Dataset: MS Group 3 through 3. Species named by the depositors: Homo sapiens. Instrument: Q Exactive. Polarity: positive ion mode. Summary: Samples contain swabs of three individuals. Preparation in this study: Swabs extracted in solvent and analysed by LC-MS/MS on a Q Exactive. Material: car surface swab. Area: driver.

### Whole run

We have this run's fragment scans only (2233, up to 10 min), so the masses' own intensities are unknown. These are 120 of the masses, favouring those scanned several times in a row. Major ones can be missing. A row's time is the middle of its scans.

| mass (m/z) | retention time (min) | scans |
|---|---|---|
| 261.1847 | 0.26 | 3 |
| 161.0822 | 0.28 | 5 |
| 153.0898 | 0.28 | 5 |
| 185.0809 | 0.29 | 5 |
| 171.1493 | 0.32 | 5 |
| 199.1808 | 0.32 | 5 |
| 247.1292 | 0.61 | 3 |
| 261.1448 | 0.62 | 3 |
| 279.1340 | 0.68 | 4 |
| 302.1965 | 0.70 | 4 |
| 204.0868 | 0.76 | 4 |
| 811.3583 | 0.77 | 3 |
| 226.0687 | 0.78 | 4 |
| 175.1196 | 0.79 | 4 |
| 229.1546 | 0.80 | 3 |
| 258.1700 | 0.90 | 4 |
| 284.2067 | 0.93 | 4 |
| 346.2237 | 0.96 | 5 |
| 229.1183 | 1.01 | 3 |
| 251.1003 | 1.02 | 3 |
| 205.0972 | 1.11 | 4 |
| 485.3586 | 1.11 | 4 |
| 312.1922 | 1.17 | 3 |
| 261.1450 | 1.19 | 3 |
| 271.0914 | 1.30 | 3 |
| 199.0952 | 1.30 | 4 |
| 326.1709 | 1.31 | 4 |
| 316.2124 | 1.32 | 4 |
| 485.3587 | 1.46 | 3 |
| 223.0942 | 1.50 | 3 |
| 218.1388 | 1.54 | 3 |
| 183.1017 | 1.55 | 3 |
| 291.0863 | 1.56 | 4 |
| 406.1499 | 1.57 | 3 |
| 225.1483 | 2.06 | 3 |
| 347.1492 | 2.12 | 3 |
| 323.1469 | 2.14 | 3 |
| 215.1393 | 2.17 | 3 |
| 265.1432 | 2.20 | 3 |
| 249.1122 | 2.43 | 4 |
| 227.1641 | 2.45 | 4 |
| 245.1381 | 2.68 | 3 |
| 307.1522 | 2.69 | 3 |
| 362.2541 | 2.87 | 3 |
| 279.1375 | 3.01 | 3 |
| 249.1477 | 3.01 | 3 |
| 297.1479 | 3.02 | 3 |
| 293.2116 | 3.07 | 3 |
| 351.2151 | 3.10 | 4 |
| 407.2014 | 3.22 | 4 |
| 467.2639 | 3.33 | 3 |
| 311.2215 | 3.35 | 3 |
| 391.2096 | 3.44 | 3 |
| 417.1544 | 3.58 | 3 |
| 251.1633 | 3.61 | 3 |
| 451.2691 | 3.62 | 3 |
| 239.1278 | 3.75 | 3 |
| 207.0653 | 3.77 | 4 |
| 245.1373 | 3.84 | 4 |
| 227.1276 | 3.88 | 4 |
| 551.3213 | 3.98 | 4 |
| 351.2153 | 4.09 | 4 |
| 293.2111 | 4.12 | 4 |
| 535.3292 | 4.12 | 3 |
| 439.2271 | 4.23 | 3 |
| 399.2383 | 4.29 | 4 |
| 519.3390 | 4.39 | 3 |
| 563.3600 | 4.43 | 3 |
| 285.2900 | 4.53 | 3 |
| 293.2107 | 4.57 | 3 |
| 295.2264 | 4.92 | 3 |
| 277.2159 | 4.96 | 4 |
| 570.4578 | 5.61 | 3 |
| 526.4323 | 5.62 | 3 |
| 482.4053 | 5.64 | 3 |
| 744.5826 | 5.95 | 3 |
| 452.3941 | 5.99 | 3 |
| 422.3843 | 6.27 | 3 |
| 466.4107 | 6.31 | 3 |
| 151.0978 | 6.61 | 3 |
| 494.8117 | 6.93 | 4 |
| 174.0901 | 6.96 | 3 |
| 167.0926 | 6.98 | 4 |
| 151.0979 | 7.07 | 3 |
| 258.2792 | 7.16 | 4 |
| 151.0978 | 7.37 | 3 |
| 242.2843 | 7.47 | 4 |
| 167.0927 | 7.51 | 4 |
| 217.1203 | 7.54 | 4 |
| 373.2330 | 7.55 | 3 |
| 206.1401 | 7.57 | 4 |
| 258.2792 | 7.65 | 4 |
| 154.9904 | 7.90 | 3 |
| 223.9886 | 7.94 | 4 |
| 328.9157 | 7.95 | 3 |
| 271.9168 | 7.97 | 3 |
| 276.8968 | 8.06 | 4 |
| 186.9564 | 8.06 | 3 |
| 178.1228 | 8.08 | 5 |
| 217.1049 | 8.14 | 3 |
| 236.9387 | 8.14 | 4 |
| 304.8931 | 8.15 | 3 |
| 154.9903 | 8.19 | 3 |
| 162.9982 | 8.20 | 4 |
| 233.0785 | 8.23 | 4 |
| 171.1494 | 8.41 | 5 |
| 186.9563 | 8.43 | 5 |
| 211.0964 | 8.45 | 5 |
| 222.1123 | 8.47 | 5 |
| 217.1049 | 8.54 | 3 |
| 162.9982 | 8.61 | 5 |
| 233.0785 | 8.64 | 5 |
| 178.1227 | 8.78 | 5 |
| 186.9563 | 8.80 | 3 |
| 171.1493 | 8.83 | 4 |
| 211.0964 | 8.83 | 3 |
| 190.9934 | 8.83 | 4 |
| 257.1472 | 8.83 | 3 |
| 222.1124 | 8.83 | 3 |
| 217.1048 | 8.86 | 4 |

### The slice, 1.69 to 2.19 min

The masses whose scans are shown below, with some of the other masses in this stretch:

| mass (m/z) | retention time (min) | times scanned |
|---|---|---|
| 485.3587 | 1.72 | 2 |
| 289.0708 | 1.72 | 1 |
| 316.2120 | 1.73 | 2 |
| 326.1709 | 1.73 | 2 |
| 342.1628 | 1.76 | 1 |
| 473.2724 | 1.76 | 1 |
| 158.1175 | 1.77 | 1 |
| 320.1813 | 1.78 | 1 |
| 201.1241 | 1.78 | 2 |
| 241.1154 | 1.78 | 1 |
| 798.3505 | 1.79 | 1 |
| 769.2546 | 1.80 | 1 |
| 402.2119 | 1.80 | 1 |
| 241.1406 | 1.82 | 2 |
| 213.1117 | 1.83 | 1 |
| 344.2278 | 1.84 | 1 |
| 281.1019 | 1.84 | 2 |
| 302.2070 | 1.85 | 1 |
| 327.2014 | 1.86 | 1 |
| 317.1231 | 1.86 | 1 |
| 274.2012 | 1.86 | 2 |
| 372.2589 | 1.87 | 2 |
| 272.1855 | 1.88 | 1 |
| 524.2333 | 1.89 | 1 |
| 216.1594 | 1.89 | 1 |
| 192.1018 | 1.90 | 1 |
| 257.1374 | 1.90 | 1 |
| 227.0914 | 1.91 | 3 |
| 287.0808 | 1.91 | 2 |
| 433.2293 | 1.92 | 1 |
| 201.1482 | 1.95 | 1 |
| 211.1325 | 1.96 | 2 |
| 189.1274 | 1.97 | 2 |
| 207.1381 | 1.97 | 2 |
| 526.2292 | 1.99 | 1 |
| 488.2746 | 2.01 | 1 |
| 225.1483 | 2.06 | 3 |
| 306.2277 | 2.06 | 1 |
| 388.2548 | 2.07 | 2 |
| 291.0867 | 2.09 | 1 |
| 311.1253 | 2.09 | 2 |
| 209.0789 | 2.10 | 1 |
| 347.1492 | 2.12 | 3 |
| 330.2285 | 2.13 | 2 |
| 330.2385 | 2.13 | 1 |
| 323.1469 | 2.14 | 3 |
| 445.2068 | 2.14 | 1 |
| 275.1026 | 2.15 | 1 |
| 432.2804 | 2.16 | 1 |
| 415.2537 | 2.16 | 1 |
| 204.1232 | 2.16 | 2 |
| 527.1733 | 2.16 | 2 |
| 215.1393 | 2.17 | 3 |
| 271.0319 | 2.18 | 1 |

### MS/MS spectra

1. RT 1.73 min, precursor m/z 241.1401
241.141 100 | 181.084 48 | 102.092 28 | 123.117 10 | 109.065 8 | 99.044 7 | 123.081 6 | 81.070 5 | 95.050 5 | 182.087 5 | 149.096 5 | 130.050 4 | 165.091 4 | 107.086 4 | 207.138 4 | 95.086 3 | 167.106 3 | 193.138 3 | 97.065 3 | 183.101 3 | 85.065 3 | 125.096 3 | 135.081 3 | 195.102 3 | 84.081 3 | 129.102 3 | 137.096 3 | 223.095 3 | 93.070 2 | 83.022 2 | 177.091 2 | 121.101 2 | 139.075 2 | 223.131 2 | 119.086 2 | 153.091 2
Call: Ion formula probably C11H22NaO4+. This scan alone may not settle the call.

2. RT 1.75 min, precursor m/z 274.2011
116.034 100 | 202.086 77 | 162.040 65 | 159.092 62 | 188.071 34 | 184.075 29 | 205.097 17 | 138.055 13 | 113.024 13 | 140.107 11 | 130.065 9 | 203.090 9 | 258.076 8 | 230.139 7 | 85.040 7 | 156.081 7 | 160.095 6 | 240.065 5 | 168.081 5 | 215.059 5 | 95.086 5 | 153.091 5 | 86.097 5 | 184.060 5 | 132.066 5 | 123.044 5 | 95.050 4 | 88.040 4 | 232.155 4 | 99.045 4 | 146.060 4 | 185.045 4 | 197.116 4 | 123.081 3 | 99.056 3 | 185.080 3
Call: Ion formula probably C14H28NO4+. This scan alone may not settle the call. Much of the strong signal is not assigned to this ion.

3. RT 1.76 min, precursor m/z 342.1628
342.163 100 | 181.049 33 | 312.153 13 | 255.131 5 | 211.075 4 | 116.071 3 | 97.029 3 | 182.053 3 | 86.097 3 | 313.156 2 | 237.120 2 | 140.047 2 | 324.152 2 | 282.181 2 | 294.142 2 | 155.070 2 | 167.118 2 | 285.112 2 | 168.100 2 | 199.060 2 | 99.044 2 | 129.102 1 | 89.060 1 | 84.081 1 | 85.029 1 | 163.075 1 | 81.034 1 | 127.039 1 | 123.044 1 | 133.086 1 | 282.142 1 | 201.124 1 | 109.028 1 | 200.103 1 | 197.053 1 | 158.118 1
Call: Ion C13H25N3NaO6+, likely [M+Na]+ of C13H25N3O6; structure open. Class: Polypeptides. Another ion of the same compound would help confirm this.

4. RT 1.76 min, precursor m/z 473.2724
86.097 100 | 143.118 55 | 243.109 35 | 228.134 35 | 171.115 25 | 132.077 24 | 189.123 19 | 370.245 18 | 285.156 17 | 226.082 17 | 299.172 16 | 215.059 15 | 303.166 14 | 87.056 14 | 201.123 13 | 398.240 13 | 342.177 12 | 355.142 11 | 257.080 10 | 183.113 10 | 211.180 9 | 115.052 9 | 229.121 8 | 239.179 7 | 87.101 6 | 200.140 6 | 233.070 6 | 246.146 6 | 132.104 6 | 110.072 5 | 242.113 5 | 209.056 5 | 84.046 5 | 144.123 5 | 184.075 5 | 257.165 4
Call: Ion C20H37N6O7+, likely [M+H]+ of C20H36N6O7; structure open.

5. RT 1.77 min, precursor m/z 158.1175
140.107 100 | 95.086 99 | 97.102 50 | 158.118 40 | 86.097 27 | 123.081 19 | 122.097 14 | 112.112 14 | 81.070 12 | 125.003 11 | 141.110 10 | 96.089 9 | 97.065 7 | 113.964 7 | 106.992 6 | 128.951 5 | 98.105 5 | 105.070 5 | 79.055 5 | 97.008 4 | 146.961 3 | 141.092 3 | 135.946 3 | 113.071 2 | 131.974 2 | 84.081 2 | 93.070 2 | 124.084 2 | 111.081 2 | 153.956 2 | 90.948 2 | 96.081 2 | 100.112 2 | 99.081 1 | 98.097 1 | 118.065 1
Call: Composition C8H16NO2+; not identified further.

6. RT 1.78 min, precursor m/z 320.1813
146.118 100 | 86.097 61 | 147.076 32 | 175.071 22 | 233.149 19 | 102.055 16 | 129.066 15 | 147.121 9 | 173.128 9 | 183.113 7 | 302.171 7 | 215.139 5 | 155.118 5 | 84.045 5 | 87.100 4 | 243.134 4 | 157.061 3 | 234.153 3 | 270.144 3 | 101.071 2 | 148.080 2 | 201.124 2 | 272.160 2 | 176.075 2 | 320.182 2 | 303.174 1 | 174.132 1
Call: Appears at about the same time as scan 3, and the two masses fit one molecule, C13H25N3O6, as [M+Na]+ there and [M+H]+ here. The ion is then C13H26N3O6+.
Structure candidates for C13H25N3O6 [M+H]+, most likely first:
- COC(=O)C(CC(C)C)NC(=O)C(CO)NC(=O)C(N)CO (in silico), p=0.19
- CCC(C)C(NC(=O)C(CO)NC(=O)C(N)CO)C(=O)OC (in silico), p=0.03
- not listed, p=0.78

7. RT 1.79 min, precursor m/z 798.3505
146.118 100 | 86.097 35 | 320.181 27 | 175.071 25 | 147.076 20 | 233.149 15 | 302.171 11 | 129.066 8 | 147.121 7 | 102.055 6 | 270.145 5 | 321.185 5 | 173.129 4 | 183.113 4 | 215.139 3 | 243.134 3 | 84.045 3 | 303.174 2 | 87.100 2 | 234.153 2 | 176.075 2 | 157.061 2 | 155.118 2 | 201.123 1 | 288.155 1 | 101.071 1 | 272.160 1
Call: Low-mass fragments fit 147.076 C5H11N2O3+, 129.066 C5H9N2O2+, 102.055 C4H8NO2+, 86.097 C5H12N+. Possible markers: 86.097 (leucine or isoleucine immonium). No formula scored well. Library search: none.

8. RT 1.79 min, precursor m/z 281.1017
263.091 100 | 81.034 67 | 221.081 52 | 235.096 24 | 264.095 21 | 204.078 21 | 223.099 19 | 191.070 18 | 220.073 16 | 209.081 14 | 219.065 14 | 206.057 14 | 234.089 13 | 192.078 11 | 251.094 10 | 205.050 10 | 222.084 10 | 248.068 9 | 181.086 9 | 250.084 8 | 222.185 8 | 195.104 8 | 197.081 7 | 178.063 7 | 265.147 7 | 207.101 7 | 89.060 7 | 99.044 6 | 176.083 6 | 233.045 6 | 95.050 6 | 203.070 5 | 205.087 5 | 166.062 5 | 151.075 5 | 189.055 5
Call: Composition C14H17O6+; not identified further.

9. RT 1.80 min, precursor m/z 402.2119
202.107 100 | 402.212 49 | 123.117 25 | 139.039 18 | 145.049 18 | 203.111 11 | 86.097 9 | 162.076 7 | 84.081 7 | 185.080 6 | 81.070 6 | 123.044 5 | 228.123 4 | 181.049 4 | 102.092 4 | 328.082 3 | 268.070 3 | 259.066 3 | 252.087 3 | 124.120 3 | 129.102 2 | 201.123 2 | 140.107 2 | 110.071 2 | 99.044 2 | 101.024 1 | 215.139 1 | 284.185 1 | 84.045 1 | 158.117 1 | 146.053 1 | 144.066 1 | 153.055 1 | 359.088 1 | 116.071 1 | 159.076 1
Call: Ion C19H32NO8+, likely [M+H]+ of C19H31NO8; structure open.
Structure candidates for C19H31NO8 [M+H]+, most likely first:
- CC1(C)CC(OC(=O)CCC(=O)O)CC(C)(C)N1CCOC(=O)CCC(=O)O (in silico), p=0.21
- not listed, p=0.79

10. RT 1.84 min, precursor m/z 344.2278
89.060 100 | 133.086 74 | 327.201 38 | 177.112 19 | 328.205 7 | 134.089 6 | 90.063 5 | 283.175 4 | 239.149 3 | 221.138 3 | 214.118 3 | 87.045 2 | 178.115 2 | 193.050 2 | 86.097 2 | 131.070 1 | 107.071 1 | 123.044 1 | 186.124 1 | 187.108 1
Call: C14H30O8, seen as [M+NH4]+; assigned to heptaethylene glycol, OCCOCCOCCOCCOCCOCCOCCO.
Structure candidates for C14H30O8 [M+NH4]+, most likely first:
- heptaethylene glycol, OCCOCCOCCOCCOCCOCCOCCO, p=0.96
- not listed, p=0.04

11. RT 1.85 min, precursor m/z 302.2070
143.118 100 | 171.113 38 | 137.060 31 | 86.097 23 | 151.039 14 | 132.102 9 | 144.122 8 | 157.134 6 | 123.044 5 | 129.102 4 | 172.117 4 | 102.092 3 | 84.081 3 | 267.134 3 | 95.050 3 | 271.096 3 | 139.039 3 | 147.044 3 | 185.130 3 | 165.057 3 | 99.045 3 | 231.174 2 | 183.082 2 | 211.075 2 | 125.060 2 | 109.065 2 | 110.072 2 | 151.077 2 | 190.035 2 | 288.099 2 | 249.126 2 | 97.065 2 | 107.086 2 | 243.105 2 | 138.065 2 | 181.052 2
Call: Ion C14H28N3O4+, likely [M+H]+ of C14H27N3O4; structure open.
Structure candidates for C14H27N3O4 [M+H]+, most likely first:
- Ala-Val-Leu, CC(C)CC(NC(=O)C(NC(=O)C(C)N)C(C)C)C(=O)O, p=0.09
- Ala-Val-Ile, CCC(C)C(NC(=O)C(NC(=O)C(C)N)C(C)C)C(=O)O, p=0.06
- not listed, p=0.85

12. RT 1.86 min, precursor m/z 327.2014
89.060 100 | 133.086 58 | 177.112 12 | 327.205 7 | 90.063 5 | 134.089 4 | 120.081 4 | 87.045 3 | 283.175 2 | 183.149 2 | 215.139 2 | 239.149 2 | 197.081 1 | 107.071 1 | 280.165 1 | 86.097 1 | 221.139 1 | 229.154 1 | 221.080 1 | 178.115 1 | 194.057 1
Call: Appears at about the same time as scan 10, and together they fit one molecule, C14H30O8, as [M+NH4]+ there and [M+H]+ here. So this ion is probably C14H31O8+.

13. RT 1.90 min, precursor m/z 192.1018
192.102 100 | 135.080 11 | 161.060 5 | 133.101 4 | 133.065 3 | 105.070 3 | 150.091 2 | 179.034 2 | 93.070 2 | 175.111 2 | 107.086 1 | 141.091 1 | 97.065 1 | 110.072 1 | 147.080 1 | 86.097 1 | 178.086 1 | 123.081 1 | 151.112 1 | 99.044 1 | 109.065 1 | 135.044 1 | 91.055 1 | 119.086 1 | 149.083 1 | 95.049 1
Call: Composition C11H14NO2+; not identified further.

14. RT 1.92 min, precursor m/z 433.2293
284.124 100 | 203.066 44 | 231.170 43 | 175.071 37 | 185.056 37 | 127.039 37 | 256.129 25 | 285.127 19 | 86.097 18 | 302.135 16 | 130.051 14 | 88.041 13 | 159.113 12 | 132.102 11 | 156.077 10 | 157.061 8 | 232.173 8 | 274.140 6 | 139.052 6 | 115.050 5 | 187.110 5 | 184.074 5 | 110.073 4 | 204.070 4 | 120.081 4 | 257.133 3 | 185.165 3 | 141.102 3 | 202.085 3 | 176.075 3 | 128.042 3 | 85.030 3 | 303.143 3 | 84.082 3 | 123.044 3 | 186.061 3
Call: Ion C18H33N4O8+, likely [M+H]+ of C18H32N4O8; structure open.

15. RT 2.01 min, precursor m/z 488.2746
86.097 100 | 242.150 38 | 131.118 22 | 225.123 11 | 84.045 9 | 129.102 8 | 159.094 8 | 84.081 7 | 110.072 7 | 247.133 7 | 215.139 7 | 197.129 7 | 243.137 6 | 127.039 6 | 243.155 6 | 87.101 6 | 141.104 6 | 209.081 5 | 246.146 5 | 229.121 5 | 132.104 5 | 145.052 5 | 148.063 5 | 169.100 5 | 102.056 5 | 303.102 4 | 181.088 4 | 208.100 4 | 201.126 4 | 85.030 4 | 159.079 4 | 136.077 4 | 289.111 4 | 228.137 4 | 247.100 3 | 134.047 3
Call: Ion C21H38N5O8+, likely [M+H]+ of C21H37N5O8; structure open.

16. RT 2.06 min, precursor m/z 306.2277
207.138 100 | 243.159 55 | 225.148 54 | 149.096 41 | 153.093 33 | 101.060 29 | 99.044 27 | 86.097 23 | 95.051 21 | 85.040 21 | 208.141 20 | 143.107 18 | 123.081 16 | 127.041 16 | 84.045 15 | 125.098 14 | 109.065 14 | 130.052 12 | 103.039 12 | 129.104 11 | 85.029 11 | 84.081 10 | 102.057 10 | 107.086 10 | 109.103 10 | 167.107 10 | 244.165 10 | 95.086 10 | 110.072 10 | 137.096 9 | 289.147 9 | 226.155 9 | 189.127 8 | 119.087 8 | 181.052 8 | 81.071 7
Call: Composition C15H32NO5+; not identified further.

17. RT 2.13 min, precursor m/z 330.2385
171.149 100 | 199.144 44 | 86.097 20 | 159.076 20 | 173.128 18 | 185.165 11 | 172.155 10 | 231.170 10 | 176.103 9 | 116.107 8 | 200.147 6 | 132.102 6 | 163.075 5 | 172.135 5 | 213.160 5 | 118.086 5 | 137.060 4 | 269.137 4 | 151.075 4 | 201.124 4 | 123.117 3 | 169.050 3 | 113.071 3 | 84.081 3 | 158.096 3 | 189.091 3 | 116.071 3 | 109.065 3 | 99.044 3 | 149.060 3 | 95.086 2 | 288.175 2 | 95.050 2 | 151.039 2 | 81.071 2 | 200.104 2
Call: Ion C16H32N3O4+, likely [M+H]+ of C16H31N3O4; structure open.

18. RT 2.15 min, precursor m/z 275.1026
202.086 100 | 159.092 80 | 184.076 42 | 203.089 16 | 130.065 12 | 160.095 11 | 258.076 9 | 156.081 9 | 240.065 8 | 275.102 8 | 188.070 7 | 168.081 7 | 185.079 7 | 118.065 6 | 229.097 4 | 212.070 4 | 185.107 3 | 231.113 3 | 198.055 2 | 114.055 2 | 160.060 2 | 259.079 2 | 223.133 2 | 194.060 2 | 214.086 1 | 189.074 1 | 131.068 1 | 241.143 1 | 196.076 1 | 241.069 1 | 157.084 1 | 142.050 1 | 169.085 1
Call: Formula C14H14N2O4 ([M+H]+), rings plus double bonds: 9. No structure assigned.

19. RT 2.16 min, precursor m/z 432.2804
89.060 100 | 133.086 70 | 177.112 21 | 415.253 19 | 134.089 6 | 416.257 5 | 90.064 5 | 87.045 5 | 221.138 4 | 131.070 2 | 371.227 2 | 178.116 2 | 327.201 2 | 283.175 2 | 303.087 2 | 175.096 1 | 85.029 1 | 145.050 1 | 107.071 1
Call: Mass differences fit NH3 to 415.253. Likely Nonaethylene glycol, OCCOCCOCCOCCOCCOCCOCCOCCOCCO (C18H38O10, [M+NH4]+). Class: Organooxygen compounds.
Structure candidates for C18H38O10 [M+NH4]+, most likely first:
- Nonaethylene glycol, OCCOCCOCCOCCOCCOCCOCCOCCOCCO, p=0.88
- not listed, p=0.12

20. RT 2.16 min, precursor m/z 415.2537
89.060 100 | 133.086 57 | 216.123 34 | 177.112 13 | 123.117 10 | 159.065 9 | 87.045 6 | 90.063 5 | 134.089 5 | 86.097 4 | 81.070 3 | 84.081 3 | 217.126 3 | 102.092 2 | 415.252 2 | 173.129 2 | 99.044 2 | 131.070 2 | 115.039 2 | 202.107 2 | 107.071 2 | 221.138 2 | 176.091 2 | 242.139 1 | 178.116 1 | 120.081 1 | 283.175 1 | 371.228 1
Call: Comes out with scan 19, and the two masses fit one molecule, C18H38O10, as [M+NH4]+ there and [M+H]+ here. So this ion is probably C18H39O10+.

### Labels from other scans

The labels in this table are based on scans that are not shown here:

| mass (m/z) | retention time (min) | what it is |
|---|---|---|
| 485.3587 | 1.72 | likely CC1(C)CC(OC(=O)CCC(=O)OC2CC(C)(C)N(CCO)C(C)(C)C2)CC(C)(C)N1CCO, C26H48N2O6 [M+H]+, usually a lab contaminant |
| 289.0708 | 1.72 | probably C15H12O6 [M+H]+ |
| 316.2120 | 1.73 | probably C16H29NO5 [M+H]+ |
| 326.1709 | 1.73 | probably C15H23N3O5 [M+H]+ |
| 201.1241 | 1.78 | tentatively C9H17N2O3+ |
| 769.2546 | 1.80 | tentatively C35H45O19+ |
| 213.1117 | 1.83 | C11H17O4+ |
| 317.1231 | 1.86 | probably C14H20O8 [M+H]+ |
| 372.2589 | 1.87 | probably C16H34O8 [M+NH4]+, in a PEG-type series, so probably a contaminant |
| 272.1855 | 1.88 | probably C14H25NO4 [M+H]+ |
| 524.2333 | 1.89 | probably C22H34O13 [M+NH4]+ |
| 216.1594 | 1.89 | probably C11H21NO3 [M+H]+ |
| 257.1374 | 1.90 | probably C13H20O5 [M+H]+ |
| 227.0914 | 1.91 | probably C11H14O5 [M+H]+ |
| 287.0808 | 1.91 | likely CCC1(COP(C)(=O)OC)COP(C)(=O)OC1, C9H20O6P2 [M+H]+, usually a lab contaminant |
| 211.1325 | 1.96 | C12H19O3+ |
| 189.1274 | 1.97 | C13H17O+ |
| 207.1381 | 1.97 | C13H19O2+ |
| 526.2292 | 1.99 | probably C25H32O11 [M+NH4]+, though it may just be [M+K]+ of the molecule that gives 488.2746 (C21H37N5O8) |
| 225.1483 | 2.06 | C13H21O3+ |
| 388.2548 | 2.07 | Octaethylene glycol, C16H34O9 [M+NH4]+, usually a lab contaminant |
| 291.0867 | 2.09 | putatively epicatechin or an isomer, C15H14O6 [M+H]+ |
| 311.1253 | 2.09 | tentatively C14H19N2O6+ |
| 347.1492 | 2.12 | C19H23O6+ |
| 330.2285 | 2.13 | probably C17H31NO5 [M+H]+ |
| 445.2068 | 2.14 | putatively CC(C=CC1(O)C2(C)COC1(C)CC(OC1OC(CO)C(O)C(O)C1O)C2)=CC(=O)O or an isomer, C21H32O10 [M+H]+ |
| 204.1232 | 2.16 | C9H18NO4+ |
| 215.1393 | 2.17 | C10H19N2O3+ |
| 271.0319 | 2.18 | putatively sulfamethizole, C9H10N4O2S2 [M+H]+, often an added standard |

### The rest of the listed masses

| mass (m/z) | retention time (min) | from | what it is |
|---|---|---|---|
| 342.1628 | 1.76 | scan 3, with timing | probably [M+Na]+ of the molecule that gives 320.1813 (C13H25N3O6) |
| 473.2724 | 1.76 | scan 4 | probably C20H36N6O7 [M+H]+ |
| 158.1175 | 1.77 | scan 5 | C8H16NO2+ |
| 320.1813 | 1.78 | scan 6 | probably C13H25N3O6 [M+H]+ |
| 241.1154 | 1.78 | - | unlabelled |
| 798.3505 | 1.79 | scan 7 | unlabelled |
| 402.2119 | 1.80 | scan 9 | probably C19H31NO8 [M+H]+ |
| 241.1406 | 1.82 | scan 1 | tentatively C11H22NaO4+ |
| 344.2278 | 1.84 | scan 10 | heptaethylene glycol, C14H30O8 [M+NH4]+, usually a lab contaminant |
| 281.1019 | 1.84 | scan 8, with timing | probably [M+H-2H2O]+ of the molecule that gives 317.1231 (C14H20O8) |
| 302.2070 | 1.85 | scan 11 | probably C14H27N3O4 [M+H]+ |
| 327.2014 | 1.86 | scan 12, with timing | probably [M+H]+ of the molecule that gives 344.2278 (heptaethylene glycol), usually a lab contaminant |
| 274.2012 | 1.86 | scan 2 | tentatively C14H28NO4+ (the spectrum may be mixed) |
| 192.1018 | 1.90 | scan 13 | C11H14NO2+ |
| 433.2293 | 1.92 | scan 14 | probably C18H32N4O8 [M+H]+ |
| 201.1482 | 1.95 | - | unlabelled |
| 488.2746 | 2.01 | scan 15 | probably C21H37N5O8 [M+H]+ |
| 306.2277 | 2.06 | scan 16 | C15H32NO5+ |
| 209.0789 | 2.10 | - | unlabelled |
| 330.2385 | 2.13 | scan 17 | probably C16H31N3O4 [M+H]+ |
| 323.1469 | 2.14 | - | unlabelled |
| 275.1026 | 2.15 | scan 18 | probably C14H14N2O4 [M+H]+ |
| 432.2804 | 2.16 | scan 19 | likely Nonaethylene glycol, C18H38O10 [M+NH4]+, usually a lab contaminant |
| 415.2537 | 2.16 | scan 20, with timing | probably [M+H]+ of the molecule that gives 432.2804 (likely Nonaethylene glycol), usually a lab contaminant |
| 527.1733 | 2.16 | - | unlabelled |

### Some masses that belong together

- At 1.78 min, 2 masses probably come from one molecule, C13H25N3O6: 320.1813 [M+H]+ and 342.1628 [M+Na]+.
- At 1.84 min, 2 masses probably come from one molecule, heptaethylene glycol (C14H30O8), usually a lab contaminant: 344.2278 [M+NH4]+ and 327.2014 [M+H]+.
- At 1.86 min, 2 masses probably come from one molecule, C14H20O8: 317.1231 [M+H]+ and 281.1019 [M+H-2H2O]+.
- At 2.16 min, 2 masses probably come from one molecule, likely Nonaethylene glycol (C18H38O10), usually a lab contaminant: 432.2804 [M+NH4]+ and 415.2537 [M+H]+.